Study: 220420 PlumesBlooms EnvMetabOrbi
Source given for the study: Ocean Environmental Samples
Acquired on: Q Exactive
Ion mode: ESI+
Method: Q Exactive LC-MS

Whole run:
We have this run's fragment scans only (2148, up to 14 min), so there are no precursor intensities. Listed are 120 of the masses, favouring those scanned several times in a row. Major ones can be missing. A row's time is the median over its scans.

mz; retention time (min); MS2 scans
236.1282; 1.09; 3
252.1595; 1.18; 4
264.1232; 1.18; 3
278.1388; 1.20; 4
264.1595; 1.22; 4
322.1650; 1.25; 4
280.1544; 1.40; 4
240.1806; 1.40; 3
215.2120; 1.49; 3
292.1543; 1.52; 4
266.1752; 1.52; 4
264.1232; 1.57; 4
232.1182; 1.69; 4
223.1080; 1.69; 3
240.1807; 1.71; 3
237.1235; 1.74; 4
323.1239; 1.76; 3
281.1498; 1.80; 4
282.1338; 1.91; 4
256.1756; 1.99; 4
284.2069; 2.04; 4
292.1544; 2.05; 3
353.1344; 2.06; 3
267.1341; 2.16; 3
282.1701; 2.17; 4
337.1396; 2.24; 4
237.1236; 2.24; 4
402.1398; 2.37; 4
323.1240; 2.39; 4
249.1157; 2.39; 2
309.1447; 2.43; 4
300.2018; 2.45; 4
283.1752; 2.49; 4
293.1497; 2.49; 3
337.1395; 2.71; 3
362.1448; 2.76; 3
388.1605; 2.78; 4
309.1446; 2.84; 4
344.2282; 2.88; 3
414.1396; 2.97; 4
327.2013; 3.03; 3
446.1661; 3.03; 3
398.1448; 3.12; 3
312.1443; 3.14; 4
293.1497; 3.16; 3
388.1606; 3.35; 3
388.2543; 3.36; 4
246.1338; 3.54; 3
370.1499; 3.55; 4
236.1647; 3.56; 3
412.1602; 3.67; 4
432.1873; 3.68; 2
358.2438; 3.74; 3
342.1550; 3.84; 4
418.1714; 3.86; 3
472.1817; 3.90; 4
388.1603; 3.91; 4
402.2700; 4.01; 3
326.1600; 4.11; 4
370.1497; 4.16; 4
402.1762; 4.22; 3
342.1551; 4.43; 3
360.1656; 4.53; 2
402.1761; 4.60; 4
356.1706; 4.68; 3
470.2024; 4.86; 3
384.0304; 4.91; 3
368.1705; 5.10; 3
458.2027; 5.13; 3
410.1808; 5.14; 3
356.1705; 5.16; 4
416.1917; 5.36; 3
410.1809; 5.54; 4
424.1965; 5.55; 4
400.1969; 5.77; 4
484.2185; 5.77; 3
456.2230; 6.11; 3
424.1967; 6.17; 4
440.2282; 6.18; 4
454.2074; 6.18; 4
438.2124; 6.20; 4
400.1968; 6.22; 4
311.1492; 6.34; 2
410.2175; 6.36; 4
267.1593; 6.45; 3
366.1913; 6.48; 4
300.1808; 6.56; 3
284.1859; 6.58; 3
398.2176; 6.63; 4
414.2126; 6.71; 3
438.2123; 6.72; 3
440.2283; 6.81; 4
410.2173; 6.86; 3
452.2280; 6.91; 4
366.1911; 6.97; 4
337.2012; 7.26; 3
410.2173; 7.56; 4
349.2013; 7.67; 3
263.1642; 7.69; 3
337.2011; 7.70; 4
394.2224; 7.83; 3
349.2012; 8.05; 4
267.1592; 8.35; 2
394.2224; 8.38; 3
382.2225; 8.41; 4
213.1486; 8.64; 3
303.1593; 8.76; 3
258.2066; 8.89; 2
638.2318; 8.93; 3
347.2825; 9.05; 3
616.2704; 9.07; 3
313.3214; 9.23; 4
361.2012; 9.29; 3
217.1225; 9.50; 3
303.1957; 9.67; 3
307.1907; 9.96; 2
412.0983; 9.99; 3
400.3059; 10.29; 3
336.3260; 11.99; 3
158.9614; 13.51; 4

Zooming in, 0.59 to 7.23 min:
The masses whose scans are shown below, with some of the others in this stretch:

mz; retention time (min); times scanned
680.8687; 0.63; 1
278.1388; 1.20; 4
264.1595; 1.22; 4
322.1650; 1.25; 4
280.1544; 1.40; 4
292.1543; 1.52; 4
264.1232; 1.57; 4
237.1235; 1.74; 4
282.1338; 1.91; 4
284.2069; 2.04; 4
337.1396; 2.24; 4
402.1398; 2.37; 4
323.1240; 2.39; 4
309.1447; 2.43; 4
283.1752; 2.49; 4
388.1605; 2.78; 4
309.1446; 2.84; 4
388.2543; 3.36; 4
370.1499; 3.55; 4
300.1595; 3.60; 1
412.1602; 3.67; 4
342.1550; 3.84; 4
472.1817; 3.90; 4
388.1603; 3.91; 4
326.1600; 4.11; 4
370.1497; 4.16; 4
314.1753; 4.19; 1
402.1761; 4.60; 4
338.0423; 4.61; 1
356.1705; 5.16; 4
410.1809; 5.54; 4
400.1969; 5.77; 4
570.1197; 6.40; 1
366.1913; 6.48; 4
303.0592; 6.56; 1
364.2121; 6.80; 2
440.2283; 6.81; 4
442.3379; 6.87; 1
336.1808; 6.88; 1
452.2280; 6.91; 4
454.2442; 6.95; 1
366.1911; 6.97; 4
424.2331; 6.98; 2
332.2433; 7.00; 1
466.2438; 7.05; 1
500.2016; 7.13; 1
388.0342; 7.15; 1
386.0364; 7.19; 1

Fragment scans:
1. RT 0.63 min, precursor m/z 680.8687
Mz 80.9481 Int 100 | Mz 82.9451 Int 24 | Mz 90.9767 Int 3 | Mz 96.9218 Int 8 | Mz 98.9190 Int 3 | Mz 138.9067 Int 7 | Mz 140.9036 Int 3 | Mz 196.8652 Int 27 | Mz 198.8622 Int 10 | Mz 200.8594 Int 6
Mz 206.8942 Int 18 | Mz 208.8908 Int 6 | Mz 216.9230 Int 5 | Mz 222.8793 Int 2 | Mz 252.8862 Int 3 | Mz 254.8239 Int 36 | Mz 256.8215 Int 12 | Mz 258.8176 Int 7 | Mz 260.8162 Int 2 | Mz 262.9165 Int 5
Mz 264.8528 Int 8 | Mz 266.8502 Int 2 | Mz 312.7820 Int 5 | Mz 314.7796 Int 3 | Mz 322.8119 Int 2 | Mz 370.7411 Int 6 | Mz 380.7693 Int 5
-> Likely inorganic or metal-containing ion. (p = 0.80)

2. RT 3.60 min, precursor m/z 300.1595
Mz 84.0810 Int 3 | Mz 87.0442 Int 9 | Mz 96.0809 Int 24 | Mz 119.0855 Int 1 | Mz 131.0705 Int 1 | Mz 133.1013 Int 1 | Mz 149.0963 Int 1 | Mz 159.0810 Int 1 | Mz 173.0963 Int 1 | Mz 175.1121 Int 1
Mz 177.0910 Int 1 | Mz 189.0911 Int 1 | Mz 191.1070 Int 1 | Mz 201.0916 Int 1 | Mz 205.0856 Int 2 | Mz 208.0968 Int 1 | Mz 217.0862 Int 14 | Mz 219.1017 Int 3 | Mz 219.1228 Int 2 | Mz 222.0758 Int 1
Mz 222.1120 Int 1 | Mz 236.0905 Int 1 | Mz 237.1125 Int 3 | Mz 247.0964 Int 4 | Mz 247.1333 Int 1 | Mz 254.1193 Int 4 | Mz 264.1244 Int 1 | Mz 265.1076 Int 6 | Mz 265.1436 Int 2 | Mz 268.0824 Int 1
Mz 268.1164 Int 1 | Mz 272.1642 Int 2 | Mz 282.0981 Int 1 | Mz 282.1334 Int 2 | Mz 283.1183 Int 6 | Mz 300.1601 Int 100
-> Tentative composition C18H22NO3+. (p = 0.82).
Peak formulas, by exact mass: 84.0810 C5H10N+; 87.0442 C4H7O2+; 96.0809 C6H10N+; 131.0705 C6H11O3+; 173.0963 C12H13O+; 177.0910 C11H13O2+; 189.0911 C12H13O2+; 191.1070 C12H15O2+; 201.0916 C13H13O2+ (loss of C5H9NO); 205.0856 C12H13O3+ (loss of C6H9N); 208.0968 C11H14NO3+ (loss of C7H8); 217.0862 C13H13O3+ (loss of C5H9N); 219.1017 C13H15O3+ (loss of C5H7N); 247.1333 C15H19O3+ (loss of C3H3N); 272.1642 C17H22NO2+ (loss of CO); 300.1601 C18H22NO3+ (precursor)

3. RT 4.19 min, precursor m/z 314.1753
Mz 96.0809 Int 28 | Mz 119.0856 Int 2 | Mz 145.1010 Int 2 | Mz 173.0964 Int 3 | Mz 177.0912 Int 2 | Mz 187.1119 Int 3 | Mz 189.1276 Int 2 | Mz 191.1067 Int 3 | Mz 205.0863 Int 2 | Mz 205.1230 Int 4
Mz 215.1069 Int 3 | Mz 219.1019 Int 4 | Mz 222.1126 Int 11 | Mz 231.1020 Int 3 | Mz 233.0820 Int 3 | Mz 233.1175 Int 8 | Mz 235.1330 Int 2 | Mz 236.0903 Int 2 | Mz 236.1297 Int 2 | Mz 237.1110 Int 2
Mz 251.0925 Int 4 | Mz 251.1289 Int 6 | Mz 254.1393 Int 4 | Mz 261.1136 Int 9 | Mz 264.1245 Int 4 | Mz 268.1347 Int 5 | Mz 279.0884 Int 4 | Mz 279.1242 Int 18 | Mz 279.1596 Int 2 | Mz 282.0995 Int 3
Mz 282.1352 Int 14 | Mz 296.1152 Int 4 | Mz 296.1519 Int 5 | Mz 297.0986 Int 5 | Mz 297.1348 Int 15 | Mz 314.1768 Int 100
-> Tentative composition C19H24NO3+.

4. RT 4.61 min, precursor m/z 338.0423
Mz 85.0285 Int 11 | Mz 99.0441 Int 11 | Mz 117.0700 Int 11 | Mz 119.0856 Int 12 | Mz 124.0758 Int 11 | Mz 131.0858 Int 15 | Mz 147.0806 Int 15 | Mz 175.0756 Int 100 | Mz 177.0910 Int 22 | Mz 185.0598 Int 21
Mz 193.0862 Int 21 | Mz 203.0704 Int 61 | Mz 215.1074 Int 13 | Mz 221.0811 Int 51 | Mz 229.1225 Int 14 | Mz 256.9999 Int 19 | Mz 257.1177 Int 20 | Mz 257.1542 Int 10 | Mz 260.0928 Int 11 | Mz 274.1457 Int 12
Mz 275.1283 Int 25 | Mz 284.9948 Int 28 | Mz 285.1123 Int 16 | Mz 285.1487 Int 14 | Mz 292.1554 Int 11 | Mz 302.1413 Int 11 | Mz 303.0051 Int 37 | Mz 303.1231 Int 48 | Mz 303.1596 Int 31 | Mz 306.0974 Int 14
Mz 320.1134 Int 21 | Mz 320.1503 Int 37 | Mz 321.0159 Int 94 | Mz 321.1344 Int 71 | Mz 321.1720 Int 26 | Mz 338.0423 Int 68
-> Losses from the precursor: NH3 to 321.0159, H2O + NH3 to 303.0051. Small ions: 131.0858 C10H11+, 124.0758 C7H10NO+, 119.0856 C9H11+, 117.0700 C9H9+, 99.0441 C5H7O2+, 85.0285 C4H5O2+.

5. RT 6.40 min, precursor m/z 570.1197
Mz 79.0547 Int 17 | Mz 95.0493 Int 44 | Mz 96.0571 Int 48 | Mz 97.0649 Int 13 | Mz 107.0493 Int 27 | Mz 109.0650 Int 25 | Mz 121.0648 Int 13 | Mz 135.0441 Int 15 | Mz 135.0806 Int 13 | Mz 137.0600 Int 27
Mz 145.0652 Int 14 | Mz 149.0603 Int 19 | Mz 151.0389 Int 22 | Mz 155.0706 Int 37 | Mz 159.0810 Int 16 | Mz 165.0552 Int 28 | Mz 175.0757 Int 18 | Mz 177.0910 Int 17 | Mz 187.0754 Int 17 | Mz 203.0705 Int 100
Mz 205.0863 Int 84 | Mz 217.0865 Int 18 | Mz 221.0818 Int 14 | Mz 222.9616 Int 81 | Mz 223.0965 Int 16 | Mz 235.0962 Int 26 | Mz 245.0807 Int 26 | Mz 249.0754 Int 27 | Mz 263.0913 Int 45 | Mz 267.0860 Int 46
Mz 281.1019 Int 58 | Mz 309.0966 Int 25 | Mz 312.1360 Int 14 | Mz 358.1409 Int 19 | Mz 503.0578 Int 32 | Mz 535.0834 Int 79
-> Losses from the precursor: H2O + NH3 to 535.0834. Small ions: 155.0706 C8H11O3+, 137.0600 C8H9O2+, 135.0806 C9H11O+, 121.0648 C8H9O+, 109.0650 C7H9O+, 107.0493 C7H7O+, 97.0649 C6H9O+, 95.0493 C6H7O+, 79.0547 C6H7+. Formula candidates: C18H30NNaO16P+ 0.20.

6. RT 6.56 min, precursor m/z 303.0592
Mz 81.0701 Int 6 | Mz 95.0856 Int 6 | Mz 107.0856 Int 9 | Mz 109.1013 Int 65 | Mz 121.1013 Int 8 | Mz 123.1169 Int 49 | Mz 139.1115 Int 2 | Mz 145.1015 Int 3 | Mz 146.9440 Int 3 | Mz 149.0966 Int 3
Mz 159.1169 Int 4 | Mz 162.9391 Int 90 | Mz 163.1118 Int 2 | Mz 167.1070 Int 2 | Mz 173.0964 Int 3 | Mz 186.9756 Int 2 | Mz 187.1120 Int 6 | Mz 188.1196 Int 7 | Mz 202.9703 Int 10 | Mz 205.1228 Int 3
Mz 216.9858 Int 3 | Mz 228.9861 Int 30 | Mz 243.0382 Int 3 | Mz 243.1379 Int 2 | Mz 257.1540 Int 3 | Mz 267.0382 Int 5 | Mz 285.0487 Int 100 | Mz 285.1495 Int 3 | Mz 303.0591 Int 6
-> C13H20BrO3+; most likely C13H19BrO3 as [M+H]+. No structure assigned. (p = 0.94).
Peak formulas, by exact mass: 81.0701 C6H9+; 95.0856 C7H11+; 107.0856 C8H11+; 109.1013 C8H13+; 121.1013 C9H13+; 123.1169 C9H15+; 159.1169 C12H15+; 162.9391 C4H4BrO2+; 187.1120 C13H15O+; 202.9703 C7H8BrO2+; 228.9861 C9H10BrO2+ (loss of C4H10O); 267.0382 C13H16BrO+ (loss of 2 H2O); 285.0487 C13H18BrO2+ (loss of H2O); 303.0591 C13H20BrO3+ (precursor)

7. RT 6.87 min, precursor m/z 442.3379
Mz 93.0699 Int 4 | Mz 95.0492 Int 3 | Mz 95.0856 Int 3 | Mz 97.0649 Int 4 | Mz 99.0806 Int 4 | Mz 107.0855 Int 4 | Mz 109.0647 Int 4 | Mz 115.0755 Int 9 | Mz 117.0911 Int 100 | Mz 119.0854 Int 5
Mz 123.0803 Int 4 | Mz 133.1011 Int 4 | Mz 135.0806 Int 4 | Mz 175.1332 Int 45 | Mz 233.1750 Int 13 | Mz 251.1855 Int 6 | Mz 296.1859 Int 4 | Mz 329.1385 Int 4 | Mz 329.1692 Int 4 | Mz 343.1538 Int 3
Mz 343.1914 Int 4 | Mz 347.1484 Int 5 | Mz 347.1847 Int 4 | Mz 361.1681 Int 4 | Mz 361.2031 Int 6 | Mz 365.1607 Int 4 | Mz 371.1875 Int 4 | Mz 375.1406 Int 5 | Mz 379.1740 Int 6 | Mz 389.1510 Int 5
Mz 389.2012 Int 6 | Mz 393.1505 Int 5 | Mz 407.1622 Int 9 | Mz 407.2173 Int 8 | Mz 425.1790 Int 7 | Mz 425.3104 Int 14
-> [M+NH4]+ of C21H44O8; best candidate, uncertain: PPG (7), CC(O)COC(C)COC(C)COC(C)COC(C)COC(C)COC(C)CO. (p = 0.70). Class: Organooxygen compounds.
Peak formulas, by exact mass: 93.0699 C7H9+; 115.0755 C6H11O2+; 117.0911 C6H13O2+; 119.0854 C9H11+; 175.1332 C9H19O3+; 233.1750 C12H25O4+; 251.1855 C12H27O5+; 425.3104 C21H45O8+ (loss of NH3)
Candidates for C21H44O8 [M+NH4]+, with the chance of each: PPG (7), CC(O)COC(C)COC(C)COC(C)COC(C)COC(C)COC(C)CO (70%); CC(O)COCC(C)OCC(C)OCC(C)OCC(C)OCC(C)OCC(C)O (4%); other (26%)

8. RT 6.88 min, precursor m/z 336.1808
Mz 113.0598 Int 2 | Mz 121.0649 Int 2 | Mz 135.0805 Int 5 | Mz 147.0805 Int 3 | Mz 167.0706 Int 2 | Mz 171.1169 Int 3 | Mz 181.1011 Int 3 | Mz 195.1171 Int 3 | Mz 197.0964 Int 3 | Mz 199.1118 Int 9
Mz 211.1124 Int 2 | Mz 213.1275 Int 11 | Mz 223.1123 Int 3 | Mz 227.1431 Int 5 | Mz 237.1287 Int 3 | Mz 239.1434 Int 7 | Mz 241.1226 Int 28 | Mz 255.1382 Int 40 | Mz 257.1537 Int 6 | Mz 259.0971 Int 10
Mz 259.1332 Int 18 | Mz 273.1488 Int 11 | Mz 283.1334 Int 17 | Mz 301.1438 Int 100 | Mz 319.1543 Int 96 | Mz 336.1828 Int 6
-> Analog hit: 11a-Hydroxy-4,4,9-trimethyl-9-vinyl-1,2,3,4,9,10,11,11a-octahydrodibenzo[c,e]oxepine-5,7-dione | C=CC1(C)C=C2C(=O)OC(=O)C3=C(CCCC3(C)C)C2(O)CC1 | [M+NH4]+ | delta +1.9793 | +O -CH2. Formula C18H22O5, [M+NH4]+. The formula is firmer than the structure.
Peak formulas, by exact mass: 121.0649 C8H9O+; 147.0805 C10H11O+; 181.1011 C14H13+; 195.1171 C15H15+; 199.1118 C14H15O+; 211.1124 C15H15O+; 227.1431 C16H19O+; 239.1434 C17H19O+; 241.1226 C16H17O2+; 255.1382 C17H19O2+; 257.1537 C17H21O2+ (loss of CH5NO3); 273.1488 C17H21O3+ (loss of CH5NO2); 283.1334 C18H19O3+ (loss of 2 H2O + NH3); 301.1438 C18H21O4+ (loss of H2O + NH3); 319.1543 C18H23O5+ (loss of NH3); 336.1828 C18H26NO5+ (precursor)

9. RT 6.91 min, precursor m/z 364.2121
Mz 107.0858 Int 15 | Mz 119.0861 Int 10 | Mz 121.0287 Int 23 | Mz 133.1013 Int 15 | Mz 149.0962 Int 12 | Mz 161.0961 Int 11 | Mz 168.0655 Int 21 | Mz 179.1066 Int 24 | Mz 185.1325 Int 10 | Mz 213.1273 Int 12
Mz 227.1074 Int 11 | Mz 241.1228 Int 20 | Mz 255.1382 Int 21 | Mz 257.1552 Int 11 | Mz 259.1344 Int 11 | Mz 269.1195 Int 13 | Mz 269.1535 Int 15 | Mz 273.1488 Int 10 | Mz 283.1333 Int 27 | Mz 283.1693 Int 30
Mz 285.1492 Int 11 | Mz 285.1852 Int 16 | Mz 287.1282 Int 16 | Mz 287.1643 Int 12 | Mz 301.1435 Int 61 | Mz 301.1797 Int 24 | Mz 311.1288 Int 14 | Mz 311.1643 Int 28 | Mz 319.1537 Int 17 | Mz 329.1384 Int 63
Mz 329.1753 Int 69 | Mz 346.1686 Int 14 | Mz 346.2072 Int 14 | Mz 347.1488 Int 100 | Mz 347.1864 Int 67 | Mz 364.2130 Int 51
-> Composition C20H30NO5+; not identified further. (p = 1.00).
Peak formulas, by exact mass: 107.0858 C8H11+; 119.0861 C9H11+; 121.0287 C7H5O2+; 133.1013 C10H13+; 149.0962 C10H13O+; 161.0961 C11H13O+; 168.0655 C8H10NO3+; 179.1066 C11H15O2+; 185.1325 C14H17+; 213.1273 C15H17O+; 255.1382 C17H19O2+; 269.1535 C18H21O2+; 273.1488 C17H21O3+ (loss of C3H9NO2); 283.1333 C18H19O3+; 283.1693 C19H23O2+; 285.1492 C18H21O3+; 285.1852 C19H25O2+ (loss of CH5NO3); 287.1282 C17H19O4+; 287.1643 C18H23O3+ (loss of C2H7NO2); 301.1435 C18H21O4+; 301.1797 C19H25O3+ (loss of CH5NO2); 311.1643 C20H23O3+ (loss of 2 H2O + NH3); 319.1537 C18H23O5+ (loss of C2H7N); 329.1753 C20H25O4+ (loss of H2O + NH3); 347.1864 C20H27O5+ (loss of NH3); 364.2130 C20H30NO5+ (precursor)

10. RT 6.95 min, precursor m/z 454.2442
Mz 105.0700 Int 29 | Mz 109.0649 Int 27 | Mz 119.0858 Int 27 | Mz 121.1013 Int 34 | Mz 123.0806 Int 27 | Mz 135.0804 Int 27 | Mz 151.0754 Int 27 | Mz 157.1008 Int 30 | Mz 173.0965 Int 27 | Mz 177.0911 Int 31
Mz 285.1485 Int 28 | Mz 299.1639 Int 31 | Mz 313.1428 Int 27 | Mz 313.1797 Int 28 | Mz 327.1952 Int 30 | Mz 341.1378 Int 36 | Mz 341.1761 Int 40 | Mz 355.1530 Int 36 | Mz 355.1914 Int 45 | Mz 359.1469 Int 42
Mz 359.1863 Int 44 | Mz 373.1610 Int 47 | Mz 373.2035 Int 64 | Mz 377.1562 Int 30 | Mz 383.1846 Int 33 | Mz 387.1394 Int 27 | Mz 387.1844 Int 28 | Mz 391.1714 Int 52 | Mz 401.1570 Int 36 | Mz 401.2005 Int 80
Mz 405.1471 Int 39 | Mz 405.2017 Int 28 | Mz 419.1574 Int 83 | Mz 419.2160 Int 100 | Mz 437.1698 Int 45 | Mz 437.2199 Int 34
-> Composition C23H36NO8+; not identified further. A better scan would help confirm this.

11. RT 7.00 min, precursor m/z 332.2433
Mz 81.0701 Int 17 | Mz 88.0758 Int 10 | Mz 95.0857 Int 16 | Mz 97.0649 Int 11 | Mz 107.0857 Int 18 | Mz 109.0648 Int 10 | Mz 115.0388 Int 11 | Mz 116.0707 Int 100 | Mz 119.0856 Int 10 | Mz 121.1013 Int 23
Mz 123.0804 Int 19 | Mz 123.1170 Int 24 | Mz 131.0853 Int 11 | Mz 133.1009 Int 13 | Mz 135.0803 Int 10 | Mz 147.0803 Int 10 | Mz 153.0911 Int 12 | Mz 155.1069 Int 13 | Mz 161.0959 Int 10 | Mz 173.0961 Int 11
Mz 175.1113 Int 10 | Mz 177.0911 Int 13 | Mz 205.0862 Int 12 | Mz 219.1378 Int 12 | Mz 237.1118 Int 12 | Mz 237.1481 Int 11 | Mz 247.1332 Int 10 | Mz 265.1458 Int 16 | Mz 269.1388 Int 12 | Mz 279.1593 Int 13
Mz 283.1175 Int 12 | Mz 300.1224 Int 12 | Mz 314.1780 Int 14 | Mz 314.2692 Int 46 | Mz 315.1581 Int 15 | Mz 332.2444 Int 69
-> Tentative composition C17H34NO5+. (p = 0.57).
Peak formulas, by exact mass: 81.0701 C6H9+; 88.0758 C4H10NO+; 95.0857 C7H11+; 97.0649 C6H9O+; 107.0857 C8H11+; 109.0648 C7H9O+; 115.0388 C5H7O3+; 116.0707 C5H10NO2+; 119.0856 C9H11+; 121.1013 C9H13+; 123.0804 C8H11O+; 123.1170 C9H15+; 131.0853 C10H11+; 133.1009 C10H13+; 135.0803 C9H11O+; 147.0803 C10H11O+; 153.0911 C9H13O2+; 155.1069 C9H15O2+; 161.0959 C11H13O+; 173.0961 C12H13O+; 175.1113 C12H15O+; 177.0911 C11H13O2+; 219.1378 C14H19O2+; 237.1481 C14H21O3+; 332.2444 C17H34NO5+ (precursor)

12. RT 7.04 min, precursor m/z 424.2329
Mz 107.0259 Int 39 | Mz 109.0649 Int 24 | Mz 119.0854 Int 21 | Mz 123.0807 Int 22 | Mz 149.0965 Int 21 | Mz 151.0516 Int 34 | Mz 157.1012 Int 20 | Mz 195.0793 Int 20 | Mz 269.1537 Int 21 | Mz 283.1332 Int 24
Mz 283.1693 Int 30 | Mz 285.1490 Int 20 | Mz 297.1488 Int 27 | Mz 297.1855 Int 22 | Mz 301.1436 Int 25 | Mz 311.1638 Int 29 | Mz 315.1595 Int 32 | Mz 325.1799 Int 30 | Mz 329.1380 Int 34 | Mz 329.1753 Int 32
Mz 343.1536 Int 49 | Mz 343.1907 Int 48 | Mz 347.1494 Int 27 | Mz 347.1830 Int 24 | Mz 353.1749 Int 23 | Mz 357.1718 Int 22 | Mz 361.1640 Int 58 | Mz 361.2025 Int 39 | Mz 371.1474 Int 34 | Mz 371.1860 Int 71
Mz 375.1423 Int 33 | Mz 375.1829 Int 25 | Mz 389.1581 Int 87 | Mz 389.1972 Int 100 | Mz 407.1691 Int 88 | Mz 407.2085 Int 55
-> C22H34NO7+; most likely C22H30O7 as [M+NH4]+. No structure assigned. (p = 0.89).
Peak formulas, by exact mass: 109.0649 C7H9O+; 119.0854 C9H11+; 123.0807 C8H11O+; 149.0965 C10H13O+; 157.1012 C12H13+; 283.1693 C19H23O2+; 297.1488 C19H21O3+; 297.1855 C20H25O2+; 311.1638 C20H23O3+; 315.1595 C19H23O4+; 325.1799 C21H25O3+; 329.1380 C19H21O5+; 329.1753 C20H25O4+; 343.1536 C20H23O5+; 343.1907 C21H27O4+; 347.1494 C19H23O6+; 353.1749 C22H25O4+; 361.1640 C20H25O6+; 361.2025 C21H29O5+ (loss of CH5NO2); 371.1860 C22H27O5+ (loss of 2 H2O + NH3); 389.1972 C22H29O6+ (loss of H2O + NH3)

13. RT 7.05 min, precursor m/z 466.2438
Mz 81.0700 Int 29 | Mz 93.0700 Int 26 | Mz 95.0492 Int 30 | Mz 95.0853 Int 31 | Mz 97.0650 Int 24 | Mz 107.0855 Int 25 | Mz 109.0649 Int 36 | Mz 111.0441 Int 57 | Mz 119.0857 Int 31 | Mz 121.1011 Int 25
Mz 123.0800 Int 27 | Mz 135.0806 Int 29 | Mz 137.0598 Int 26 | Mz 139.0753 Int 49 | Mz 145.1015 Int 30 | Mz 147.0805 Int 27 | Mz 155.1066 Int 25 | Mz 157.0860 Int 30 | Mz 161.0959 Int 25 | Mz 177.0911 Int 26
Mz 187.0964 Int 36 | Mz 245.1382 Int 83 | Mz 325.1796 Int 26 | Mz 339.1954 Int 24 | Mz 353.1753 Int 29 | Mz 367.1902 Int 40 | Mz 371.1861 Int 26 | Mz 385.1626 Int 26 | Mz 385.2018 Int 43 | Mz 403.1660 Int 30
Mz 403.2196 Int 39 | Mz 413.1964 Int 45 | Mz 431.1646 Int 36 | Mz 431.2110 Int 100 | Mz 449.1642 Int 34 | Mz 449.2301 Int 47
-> Tentative composition C24H36NO8+. (p = 0.81).
Peak formulas, by exact mass: 81.0700 C6H9+; 93.0700 C7H9+; 95.0492 C6H7O+; 95.0853 C7H11+; 97.0650 C6H9O+; 107.0855 C8H11+; 109.0649 C7H9O+; 111.0441 C6H7O2+; 119.0857 C9H11+; 121.1011 C9H13+; 123.0800 C8H11O+; 135.0806 C9H11O+; 137.0598 C8H9O2+; 139.0753 C8H11O2+; 145.1015 C11H13+; 147.0805 C10H11O+; 155.1066 C9H15O2+; 157.0860 C8H13O3+; 161.0959 C11H13O+; 177.0911 C11H13O2+; 187.0964 C9H15O4+; 245.1382 C12H21O5+; 325.1796 C21H25O3+; 339.1954 C22H27O3+; 353.1753 C22H25O4+; 367.1902 C23H27O4+; 371.1861 C22H27O5+; 385.2018 C23H29O5+; 403.2196 C19H33NO8+•; 413.1964 C24H29O6+ (loss of 2 H2O + NH3)

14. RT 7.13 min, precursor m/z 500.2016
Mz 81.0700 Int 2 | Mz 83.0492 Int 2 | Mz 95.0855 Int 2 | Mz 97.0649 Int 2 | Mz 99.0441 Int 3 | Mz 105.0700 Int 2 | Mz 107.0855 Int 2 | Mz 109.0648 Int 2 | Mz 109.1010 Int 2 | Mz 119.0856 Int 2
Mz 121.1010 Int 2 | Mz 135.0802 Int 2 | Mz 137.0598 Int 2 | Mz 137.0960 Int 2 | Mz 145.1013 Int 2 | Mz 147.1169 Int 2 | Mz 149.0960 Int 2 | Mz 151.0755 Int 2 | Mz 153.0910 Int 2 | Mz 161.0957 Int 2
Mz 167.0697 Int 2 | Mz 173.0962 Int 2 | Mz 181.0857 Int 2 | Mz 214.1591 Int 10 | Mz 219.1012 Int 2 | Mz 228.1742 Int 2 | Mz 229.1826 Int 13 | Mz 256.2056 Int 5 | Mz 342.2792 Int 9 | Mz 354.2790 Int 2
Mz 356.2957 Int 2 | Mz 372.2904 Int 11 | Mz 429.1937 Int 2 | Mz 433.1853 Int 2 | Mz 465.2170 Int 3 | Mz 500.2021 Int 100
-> Small ions: 151.0755 C9H11O2+, 149.0960 C10H13O+, 147.1169 C11H15+, 145.1013 C11H13+, 137.0960 C9H13O+, 137.0598 C8H9O2+, 135.0802 C9H11O+, 121.1010 C9H13+, 119.0856 C9H11+, 109.1010 C8H13+, 109.0648 C7H9O+, 107.0855 C8H11+, 105.0700 C8H9+, 99.0441 C5H7O2+, 97.0649 C6H9O+, 95.0855 C7H11+, 83.0492 C5H7O+, 81.0700 C6H9+.

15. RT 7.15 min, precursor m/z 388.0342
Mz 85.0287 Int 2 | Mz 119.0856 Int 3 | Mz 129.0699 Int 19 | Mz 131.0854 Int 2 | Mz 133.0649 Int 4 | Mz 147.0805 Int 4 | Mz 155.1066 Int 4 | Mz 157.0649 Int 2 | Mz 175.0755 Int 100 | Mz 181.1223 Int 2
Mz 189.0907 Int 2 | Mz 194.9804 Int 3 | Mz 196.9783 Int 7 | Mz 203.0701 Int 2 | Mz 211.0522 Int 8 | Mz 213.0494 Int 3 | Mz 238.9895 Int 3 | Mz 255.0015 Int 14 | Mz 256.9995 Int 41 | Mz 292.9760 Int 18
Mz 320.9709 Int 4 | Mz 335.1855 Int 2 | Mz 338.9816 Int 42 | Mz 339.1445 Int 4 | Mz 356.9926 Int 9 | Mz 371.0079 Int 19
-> Losses from the precursor: NH3 to 371.0079. Small ions: 129.0699 C10H9+.

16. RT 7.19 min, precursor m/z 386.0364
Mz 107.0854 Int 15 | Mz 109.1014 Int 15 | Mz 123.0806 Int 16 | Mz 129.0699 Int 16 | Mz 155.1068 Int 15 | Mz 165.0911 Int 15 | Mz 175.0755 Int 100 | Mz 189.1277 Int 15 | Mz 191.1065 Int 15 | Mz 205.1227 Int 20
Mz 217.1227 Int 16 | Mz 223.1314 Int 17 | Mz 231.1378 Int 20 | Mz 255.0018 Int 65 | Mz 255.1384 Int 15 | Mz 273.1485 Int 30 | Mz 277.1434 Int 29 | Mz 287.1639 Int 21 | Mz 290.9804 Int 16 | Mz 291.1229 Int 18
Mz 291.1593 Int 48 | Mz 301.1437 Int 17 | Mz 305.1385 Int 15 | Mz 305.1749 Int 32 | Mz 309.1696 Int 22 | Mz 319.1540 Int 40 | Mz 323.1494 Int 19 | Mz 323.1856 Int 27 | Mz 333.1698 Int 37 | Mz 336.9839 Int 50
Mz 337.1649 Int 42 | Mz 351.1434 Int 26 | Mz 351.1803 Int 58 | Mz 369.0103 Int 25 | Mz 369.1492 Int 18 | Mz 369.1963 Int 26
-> Losses from the precursor: NH3 to 369.0103. Small ions: 165.0911 C10H13O2+, 155.1068 C9H15O2+, 129.0699 C10H9+, 123.0806 C8H11O+, 109.1014 C8H13+, 107.0854 C8H11+.

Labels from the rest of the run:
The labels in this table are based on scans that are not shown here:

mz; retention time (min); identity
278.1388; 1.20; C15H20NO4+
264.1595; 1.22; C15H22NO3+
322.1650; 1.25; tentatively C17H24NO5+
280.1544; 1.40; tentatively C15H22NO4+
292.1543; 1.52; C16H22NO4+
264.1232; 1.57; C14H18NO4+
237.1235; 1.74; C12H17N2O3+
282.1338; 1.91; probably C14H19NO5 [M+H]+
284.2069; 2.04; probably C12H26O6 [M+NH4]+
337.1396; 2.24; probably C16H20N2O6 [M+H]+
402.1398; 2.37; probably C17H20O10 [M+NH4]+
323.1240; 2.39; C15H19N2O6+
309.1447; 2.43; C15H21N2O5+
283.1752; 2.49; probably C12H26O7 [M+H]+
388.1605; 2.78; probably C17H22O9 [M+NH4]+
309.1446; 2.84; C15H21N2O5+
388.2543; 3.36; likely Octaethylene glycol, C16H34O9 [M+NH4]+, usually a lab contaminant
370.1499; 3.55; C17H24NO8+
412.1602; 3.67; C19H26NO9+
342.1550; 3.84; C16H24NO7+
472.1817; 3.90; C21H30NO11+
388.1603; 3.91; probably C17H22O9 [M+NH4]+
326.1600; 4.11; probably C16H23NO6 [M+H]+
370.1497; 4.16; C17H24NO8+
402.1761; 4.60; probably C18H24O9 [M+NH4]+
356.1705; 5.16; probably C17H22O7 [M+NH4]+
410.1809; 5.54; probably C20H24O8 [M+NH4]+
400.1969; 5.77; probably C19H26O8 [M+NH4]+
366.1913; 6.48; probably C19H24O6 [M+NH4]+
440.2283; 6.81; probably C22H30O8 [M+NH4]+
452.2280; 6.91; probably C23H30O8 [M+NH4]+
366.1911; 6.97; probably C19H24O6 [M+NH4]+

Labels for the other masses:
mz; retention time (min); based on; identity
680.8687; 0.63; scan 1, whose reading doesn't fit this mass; unknown
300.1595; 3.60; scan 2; tentatively C18H22NO3+
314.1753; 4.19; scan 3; tentatively C19H24NO3+
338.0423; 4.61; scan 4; unknown
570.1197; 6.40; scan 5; unknown
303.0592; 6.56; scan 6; probably C13H19BrO3 [M+H]+
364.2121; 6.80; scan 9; C20H30NO5+
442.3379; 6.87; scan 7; tentatively PPG (7), C21H44O8 [M+NH4]+, usually a lab contaminant
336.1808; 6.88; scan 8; probably C18H22O5 [M+NH4]+
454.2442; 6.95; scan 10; probably C23H36NO8+
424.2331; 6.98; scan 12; probably C22H30O7 [M+NH4]+
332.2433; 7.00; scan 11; tentatively C17H34NO5+
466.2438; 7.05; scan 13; tentatively C24H36NO8+
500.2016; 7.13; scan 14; unknown
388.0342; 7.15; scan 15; unknown
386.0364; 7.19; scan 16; unknown